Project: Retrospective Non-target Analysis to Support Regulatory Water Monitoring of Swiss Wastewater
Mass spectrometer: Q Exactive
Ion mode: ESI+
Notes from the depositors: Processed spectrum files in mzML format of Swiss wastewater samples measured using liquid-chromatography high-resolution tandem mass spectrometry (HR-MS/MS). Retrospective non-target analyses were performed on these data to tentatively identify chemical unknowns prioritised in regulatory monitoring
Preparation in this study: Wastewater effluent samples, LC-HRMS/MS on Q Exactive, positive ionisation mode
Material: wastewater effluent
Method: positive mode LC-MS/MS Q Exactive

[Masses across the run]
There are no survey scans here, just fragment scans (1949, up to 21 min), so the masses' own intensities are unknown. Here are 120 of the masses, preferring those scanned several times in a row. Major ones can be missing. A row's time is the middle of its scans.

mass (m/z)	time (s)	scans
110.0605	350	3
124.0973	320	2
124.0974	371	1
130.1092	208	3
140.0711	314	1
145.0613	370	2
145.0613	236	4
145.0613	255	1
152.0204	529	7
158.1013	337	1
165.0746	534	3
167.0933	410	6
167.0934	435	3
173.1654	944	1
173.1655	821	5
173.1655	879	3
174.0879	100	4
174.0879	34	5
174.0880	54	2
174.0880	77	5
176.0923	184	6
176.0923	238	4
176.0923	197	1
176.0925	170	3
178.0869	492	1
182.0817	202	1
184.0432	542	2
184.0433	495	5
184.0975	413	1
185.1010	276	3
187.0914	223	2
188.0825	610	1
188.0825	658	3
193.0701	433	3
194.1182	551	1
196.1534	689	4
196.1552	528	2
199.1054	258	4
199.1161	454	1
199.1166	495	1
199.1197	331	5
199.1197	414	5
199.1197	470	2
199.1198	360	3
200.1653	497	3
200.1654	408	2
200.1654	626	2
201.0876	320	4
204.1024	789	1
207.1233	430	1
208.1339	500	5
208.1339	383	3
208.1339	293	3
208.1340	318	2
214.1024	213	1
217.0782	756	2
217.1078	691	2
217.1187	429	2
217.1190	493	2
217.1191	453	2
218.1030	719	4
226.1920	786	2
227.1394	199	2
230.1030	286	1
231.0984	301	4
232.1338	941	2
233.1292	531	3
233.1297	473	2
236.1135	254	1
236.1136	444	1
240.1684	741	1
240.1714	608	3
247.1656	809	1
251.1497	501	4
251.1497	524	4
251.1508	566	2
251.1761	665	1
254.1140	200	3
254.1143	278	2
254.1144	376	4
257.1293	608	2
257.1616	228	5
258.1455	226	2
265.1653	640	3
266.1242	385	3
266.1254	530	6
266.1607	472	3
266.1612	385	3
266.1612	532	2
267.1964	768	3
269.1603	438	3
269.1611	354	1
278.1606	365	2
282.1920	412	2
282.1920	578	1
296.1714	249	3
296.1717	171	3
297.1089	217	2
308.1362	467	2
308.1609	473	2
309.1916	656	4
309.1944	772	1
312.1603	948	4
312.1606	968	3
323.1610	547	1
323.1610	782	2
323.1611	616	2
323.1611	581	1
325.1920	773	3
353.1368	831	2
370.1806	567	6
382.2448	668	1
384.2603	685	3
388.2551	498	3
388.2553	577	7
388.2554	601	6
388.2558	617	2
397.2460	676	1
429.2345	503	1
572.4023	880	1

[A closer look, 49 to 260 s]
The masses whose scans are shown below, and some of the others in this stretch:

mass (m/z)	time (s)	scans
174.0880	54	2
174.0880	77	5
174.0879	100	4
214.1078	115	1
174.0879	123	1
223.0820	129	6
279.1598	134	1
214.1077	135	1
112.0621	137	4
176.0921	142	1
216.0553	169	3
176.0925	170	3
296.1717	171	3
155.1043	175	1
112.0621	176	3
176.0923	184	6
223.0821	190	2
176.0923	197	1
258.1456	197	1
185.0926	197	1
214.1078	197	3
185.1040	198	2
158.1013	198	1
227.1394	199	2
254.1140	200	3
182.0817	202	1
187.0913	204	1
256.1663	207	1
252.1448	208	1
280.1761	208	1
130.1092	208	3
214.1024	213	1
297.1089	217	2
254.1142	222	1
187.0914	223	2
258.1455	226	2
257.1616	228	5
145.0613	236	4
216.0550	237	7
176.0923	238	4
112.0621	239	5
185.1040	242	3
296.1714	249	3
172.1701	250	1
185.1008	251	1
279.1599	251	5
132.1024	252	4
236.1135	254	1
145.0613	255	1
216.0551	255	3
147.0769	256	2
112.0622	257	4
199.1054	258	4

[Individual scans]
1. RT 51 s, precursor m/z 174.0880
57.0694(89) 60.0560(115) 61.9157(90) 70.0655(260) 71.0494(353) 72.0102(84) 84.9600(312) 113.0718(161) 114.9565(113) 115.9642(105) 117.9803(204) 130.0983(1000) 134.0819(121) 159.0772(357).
Best ion formula, uncertain: C6H12N3O3+. Estimated probability 0.71.
Fragment ions: 134.0819 C5H12NO3+; 130.0983 C5H12N3O+; 113.0718 C5H9N2O+; 71.0494 C4H7O+; 70.0655 C4H8N+; 57.0694 C4H9+
Possible structures for C6H11N3O3 [M+H]+ (probability): 2-oxoarginine, N=C(N)NCCCC(=O)C(=O)O 33%; none of these 67%

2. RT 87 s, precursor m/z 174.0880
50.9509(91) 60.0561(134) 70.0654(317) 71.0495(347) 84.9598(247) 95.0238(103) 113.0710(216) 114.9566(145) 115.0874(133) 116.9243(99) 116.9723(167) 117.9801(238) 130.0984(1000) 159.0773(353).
Best ion formula, uncertain: C6H12N3O3+. Estimated probability 0.71.
Fragment ions: 130.0984 C5H12N3O+; 115.0874 C5H11N2O+; 113.0710 C5H9N2O+; 95.0238 C4H3N2O+; 71.0495 C4H7O+; 70.0654 C4H8N+
Possible structures for C6H11N3O3 [M+H]+ (probability): 2-oxoarginine, N=C(N)NCCCC(=O)C(=O)O 33%; none of these 67%

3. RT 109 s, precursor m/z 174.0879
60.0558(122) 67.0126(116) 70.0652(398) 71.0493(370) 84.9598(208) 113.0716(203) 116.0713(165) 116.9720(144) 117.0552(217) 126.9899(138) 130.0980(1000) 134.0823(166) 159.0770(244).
Best ion formula, uncertain: C6H12N3O3+. Estimated probability 0.71.
Fragment ions: 134.0823 C5H12NO3+; 130.0980 C5H12N3O+; 117.0552 C5H9O3+; 116.0713 C5H10NO2+; 113.0716 C5H9N2O+; 71.0493 C4H7O+; 70.0652 C4H8N+
Possible structures for C6H11N3O3 [M+H]+ (probability): 2-oxoarginine, N=C(N)NCCCC(=O)C(=O)O 33%; none of these 67%

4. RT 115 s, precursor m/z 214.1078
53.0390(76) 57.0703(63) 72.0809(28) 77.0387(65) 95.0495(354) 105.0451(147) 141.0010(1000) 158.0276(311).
Best ion formula, uncertain: C10H16NO4+. This spectrum alone may not be enough to confirm it. Much of the strong signal is not assigned to this ion.

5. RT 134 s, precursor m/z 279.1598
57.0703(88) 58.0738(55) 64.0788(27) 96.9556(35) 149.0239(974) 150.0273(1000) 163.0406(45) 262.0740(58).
The ion is C16H23O4+. Much of the strong signal is not assigned to this ion.

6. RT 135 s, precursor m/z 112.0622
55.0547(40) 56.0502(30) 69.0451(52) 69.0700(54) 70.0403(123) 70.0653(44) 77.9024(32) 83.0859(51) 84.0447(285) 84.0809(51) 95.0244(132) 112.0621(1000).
The ion is C3H6N5+.

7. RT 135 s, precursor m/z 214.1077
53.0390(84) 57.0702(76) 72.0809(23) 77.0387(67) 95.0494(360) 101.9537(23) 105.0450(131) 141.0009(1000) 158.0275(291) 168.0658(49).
Small ions: 105.0450 C6H5N2+, 95.0494 C6H7O+, 77.0387 C6H5+, 57.0702 C4H9+, 53.0390 C4H5+.

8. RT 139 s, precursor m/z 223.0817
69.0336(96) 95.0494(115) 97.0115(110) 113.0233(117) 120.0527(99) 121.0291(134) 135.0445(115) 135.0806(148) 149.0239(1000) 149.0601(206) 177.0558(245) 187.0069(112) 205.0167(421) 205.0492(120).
Small ions: 69.0336 C4H5O+.

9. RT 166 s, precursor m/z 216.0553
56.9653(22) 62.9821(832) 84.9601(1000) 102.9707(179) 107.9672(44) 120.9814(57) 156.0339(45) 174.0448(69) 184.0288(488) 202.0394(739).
Probably not a sample metabolite as such: calcium adduct ion, CaC7H14NO4+. Estimated probability 0.68.

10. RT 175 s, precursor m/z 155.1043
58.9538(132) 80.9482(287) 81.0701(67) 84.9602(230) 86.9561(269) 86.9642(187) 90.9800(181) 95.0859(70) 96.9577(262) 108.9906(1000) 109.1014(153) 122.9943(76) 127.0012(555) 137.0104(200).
Small ions: 81.0701 C6H9+.

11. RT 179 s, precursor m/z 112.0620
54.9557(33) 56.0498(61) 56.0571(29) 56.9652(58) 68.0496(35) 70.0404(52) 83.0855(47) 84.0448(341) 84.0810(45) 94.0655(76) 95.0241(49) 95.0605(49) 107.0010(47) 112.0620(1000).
The ion is C3H6N5+.

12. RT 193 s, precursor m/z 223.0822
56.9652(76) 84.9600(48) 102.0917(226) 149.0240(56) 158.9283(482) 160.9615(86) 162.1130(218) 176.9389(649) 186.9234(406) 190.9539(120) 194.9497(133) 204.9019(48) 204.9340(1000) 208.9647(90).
Reads as inorganic or metal-containing ion. Estimated probability 0.80.

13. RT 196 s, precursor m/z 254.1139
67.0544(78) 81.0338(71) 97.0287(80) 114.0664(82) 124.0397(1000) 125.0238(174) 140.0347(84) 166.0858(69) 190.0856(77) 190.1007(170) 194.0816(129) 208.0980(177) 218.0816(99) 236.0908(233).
Small ions: 140.0347 C6H6NO3+, 125.0238 C6H5O3+, 124.0397 C6H6NO2+, 114.0664 C4H8N3O+, 97.0287 C5H5O2+, 81.0338 C5H5O+, 67.0544 C5H7+. Formula candidates: C11H16N3O4+, score 0.15.

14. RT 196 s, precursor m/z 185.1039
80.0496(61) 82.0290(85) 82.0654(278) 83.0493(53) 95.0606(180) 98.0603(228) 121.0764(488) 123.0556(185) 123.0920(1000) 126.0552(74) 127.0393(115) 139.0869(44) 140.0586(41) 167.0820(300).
Best ion formula, uncertain: C7H13N4O2+.

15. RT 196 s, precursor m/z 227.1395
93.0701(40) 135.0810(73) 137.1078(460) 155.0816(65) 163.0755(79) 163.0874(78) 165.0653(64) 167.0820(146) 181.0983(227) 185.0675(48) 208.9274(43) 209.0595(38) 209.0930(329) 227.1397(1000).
Best ion formula, uncertain: C11H19N2O3+. Another ion of the same compound would help confirm this. Estimated probability 0.61.
Fragment ions: 227.1397 C11H19N2O3+ (precursor); 181.0983 C9H13N2O2+; 167.0820 C8H11N2O2+; 163.0874 C9H11N2O+; 163.0755 C10H11O2+; 155.0816 C7H11N2O2+; 137.1078 C8H13N2+; 135.0810 C9H11O+; 93.0701 C7H9+

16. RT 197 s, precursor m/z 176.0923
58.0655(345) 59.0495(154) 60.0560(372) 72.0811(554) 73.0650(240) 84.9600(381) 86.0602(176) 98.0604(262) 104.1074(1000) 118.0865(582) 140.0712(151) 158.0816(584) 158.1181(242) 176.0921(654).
Ion C7H14NO4+, likely [M+H]+ of C7H13NO4; structure open. Estimated probability 0.93.
Fragment ions: 176.0921 C7H14NO4+ (precursor); 158.0816 C7H12NO3+; 140.0712 C7H10NO2+; 118.0865 C5H12NO2+; 104.1074 C5H14NO+; 98.0604 C5H8NO+; 86.0602 C4H8NO+; 73.0650 C4H9O+; 72.0811 C4H10N+; 59.0495 C3H7O+; 58.0655 C3H8N+

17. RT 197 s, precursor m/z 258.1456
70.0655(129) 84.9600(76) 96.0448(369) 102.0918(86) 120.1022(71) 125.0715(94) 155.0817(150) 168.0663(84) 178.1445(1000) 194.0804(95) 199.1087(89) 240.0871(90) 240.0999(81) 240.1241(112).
Formula candidates: C11H20N3O4+, score 0.57. Top candidate: [M+H]+ of C11H19N3O4. If C11H20N3O4+: assigned ions: 199.1087 C9H15N2O3+, 168.0663 C8H10NO3+, 155.0817 C7H11N2O2+, 125.0715 C6H9N2O+, 120.1022 C5H14NO2+, 102.0918 C5H12NO+, 96.0448 C5H6NO+, 70.0655 C4H8N+.

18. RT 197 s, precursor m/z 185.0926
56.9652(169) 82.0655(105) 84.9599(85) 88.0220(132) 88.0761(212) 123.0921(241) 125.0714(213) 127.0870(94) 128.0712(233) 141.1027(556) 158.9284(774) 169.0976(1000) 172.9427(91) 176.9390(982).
Ion C8H13N2O3+, likely [M+H]+ of C8H12N2O3; structure open.

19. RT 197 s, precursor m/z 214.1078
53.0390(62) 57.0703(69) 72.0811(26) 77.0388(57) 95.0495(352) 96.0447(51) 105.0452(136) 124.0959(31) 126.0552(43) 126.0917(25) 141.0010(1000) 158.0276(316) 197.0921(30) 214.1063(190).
Best ion formula, uncertain: C10H16NO4+. This spectrum alone may not be enough to confirm it. Much of the strong signal is not assigned to this ion.

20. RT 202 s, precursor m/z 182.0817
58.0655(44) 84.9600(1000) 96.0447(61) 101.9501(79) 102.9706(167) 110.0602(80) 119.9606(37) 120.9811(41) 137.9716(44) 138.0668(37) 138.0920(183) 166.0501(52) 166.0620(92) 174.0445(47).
Ion C9H12NO3+, likely [M+H]+ of C9H11NO3; structure open. Much of the strong signal is not assigned to this ion.

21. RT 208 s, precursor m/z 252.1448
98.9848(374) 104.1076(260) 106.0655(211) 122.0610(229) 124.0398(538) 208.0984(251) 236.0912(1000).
Small ions: 104.1076 C5H14NO+. Often a marker: 104.1076 (choline); isomers are possible.

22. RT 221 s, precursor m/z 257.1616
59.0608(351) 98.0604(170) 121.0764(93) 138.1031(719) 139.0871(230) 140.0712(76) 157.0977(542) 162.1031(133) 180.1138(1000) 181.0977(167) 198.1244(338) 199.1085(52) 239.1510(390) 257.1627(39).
Best ion formula, uncertain: C11H21N4O3+. Estimated probability 0.84.
Fragment ions: 257.1627 C11H21N4O3+ (precursor); 239.1510 C11H19N4O2+; 199.1085 C9H15N2O3+; 198.1244 C9H16N3O2+; 181.0977 C9H13N2O2+; 180.1138 C9H14N3O+; 162.1031 C9H12N3+; 157.0977 C7H13N2O2+; 140.0712 C7H10NO2+; 139.0871 C7H11N2O+; 138.1031 C7H12N3+; 121.0764 C7H9N2+; 98.0604 C5H8NO+; 59.0608 C2H7N2+

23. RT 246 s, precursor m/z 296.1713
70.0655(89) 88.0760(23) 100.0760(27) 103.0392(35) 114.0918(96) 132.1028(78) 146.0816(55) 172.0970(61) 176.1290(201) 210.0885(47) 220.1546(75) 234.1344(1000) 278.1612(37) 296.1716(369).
The ion is C12H26NO7+. Estimated probability 0.99. Class: Carboxylic acids and derivatives.
Fragment ions: 296.1716 C12H26NO7+ (precursor); 234.1344 C10H20NO5+; 220.1546 C10H22NO4+; 176.1290 C8H18NO3+; 146.0816 C6H12NO3+; 132.1028 C6H14NO2+; 114.0918 C6H12NO+; 70.0655 C4H8N+

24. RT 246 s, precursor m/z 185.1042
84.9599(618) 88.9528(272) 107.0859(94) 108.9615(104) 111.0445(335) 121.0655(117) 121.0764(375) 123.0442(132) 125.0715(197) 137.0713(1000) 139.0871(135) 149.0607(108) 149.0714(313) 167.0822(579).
Best ion formula, uncertain: C7H13N4O2+. This spectrum alone may not be enough to confirm it.

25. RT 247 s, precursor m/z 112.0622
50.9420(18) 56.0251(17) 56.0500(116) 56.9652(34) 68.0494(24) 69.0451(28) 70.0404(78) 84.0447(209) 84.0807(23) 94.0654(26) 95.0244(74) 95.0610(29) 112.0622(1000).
The ion is C3H6N5+.

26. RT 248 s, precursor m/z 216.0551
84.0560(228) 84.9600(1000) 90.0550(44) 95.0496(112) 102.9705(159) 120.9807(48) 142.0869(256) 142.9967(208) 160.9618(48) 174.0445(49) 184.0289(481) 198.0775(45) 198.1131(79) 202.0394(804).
Probably not a sample metabolite as such: calcium adduct ion, CaC7H14NO4+. Estimated probability 0.68.

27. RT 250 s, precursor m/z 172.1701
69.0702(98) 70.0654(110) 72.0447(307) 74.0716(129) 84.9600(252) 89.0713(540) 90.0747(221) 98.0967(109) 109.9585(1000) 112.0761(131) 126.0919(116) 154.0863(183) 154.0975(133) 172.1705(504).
Best ion formula, uncertain: C10H22NO+.

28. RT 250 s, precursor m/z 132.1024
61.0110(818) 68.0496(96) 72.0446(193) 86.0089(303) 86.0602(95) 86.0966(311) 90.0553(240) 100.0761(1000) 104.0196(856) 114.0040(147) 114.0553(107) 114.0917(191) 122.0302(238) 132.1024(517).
Ion C6H14NO2+, likely [M+H]+ of C6H13NO2; structure open.

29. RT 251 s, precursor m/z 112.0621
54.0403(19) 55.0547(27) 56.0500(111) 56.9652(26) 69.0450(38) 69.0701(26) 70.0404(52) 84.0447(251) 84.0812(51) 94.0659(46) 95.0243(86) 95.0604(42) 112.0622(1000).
The ion is C3H6N5+.

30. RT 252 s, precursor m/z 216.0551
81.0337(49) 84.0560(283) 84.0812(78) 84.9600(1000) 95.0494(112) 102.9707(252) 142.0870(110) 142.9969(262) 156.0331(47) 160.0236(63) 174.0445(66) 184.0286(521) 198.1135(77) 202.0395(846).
Neutral losses: CH4O to 184.0286. Small ions: 142.0870 C7H12NO2+, 95.0494 C6H7O+, 84.0812 C5H10N+, 84.0560 C3H6N3+.

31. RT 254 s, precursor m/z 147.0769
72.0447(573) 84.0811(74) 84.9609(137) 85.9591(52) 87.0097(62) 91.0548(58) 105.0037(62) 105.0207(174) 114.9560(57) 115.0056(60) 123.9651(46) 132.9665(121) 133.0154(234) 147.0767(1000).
Ion C5H11N2O3+, likely [M+H]+ of C5H10N2O3; structure open.

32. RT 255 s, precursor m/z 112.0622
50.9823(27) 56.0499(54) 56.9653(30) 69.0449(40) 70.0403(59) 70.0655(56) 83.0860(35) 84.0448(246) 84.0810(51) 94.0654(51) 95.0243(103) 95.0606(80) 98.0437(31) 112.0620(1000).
The ion is C3H6N5+.

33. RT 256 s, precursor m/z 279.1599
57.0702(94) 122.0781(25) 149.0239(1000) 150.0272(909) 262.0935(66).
Ion C16H23O4+, likely [M+H]+ of C16H22O4; structure open. Estimated probability 0.82. Class: Benzene and substituted derivatives.
Fragment ions: 149.0239 C8H5O3+; 57.0702 C4H9+
Possible structures for C16H22O4 [M+H]+ (probability): Dibutyl phthalate, CCCCOC(=O)c1ccccc1C(=O)OCCCC 26%; Diisobutyl phthalate, CC(C)COC(=O)c1ccccc1C(=O)OCC(C)C 9%; Octyl hydrogen phthalate, CCCCCCCCOC(=O)c1ccccc1C(=O)O 4%; none of these 61%

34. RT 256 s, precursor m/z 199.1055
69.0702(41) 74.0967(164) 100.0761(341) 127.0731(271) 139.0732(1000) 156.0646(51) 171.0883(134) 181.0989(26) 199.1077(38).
Ion C9H15N2O3+, likely [M+H]+ of C9H14N2O3; structure open. Much of the strong signal is not assigned to this ion.

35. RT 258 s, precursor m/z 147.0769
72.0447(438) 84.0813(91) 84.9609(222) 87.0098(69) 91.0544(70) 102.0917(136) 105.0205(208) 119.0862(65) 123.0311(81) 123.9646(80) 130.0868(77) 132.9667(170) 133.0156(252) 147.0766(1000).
Ion C5H11N2O3+, likely [M+H]+ of C5H10N2O3; structure open.

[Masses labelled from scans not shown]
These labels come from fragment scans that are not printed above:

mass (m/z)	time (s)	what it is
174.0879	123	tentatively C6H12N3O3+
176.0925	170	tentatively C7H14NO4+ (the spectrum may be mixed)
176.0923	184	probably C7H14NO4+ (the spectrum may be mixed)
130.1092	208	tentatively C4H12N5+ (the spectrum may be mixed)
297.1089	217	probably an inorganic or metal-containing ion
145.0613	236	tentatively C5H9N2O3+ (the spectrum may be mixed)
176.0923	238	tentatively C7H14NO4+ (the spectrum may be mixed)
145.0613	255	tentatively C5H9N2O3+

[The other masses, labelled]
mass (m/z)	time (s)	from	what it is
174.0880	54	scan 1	tentatively C6H12N3O3+
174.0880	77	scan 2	tentatively C6H12N3O3+
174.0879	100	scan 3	tentatively C6H12N3O3+
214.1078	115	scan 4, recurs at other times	tentatively C10H16NO4+ (the spectrum may be mixed) (perhaps background, or a peak's tail)
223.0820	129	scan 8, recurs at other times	no label (perhaps background, or a peak's tail)
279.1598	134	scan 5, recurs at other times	probably C16H23O4+ (the spectrum may be mixed) (perhaps background, or a peak's tail)
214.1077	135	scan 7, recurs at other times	no label (perhaps background, or a peak's tail)
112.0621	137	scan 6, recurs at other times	probably C3H6N5+ (perhaps background, or a peak's tail)
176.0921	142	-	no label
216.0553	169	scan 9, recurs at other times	probably a calcium adduct ion (perhaps background, or a peak's tail)
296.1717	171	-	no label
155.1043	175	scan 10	no label
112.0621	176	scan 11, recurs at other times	probably C3H6N5+ (perhaps background, or a peak's tail)
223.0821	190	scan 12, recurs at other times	probably an inorganic or metal-containing ion (perhaps background, or a peak's tail)
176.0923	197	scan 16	probably C7H13NO4 [M+H]+
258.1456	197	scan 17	no label
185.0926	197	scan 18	probably C8H12N2O3 [M+H]+
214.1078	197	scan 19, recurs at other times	tentatively C10H16NO4+ (the spectrum may be mixed) (perhaps background, or a peak's tail)
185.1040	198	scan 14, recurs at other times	tentatively C7H13N4O2+ (perhaps background, or a peak's tail)
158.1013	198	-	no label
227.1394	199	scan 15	tentatively C11H19N2O3+
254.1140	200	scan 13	no label
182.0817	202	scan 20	probably C9H11NO3 [M+H]+ (the spectrum may be mixed)
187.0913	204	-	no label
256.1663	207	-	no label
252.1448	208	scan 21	no label
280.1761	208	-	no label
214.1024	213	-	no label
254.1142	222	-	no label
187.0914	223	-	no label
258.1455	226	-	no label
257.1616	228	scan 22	tentatively C11H21N4O3+
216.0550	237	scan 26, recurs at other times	probably a calcium adduct ion (perhaps background, or a peak's tail)
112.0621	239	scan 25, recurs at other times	probably C3H6N5+ (perhaps background, or a peak's tail)
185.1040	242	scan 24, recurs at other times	tentatively C7H13N4O2+ (perhaps background, or a peak's tail)
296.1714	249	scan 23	C12H26NO7+
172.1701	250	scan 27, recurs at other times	tentatively C10H22NO+ (perhaps background, or a peak's tail)
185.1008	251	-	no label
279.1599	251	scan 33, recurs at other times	probably C16H22O4 [M+H]+ (perhaps background, or a peak's tail)
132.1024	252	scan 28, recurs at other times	probably C6H13NO2 [M+H]+ (perhaps background, or a peak's tail)
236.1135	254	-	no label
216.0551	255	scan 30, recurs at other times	no label (perhaps background, or a peak's tail)
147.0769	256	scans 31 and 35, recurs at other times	probably C5H10N2O3 [M+H]+ (perhaps background, or a peak's tail)
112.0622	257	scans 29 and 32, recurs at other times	probably C3H6N5+ (perhaps background, or a peak's tail)
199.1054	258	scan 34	probably C9H14N2O3 [M+H]+ (the spectrum may be mixed)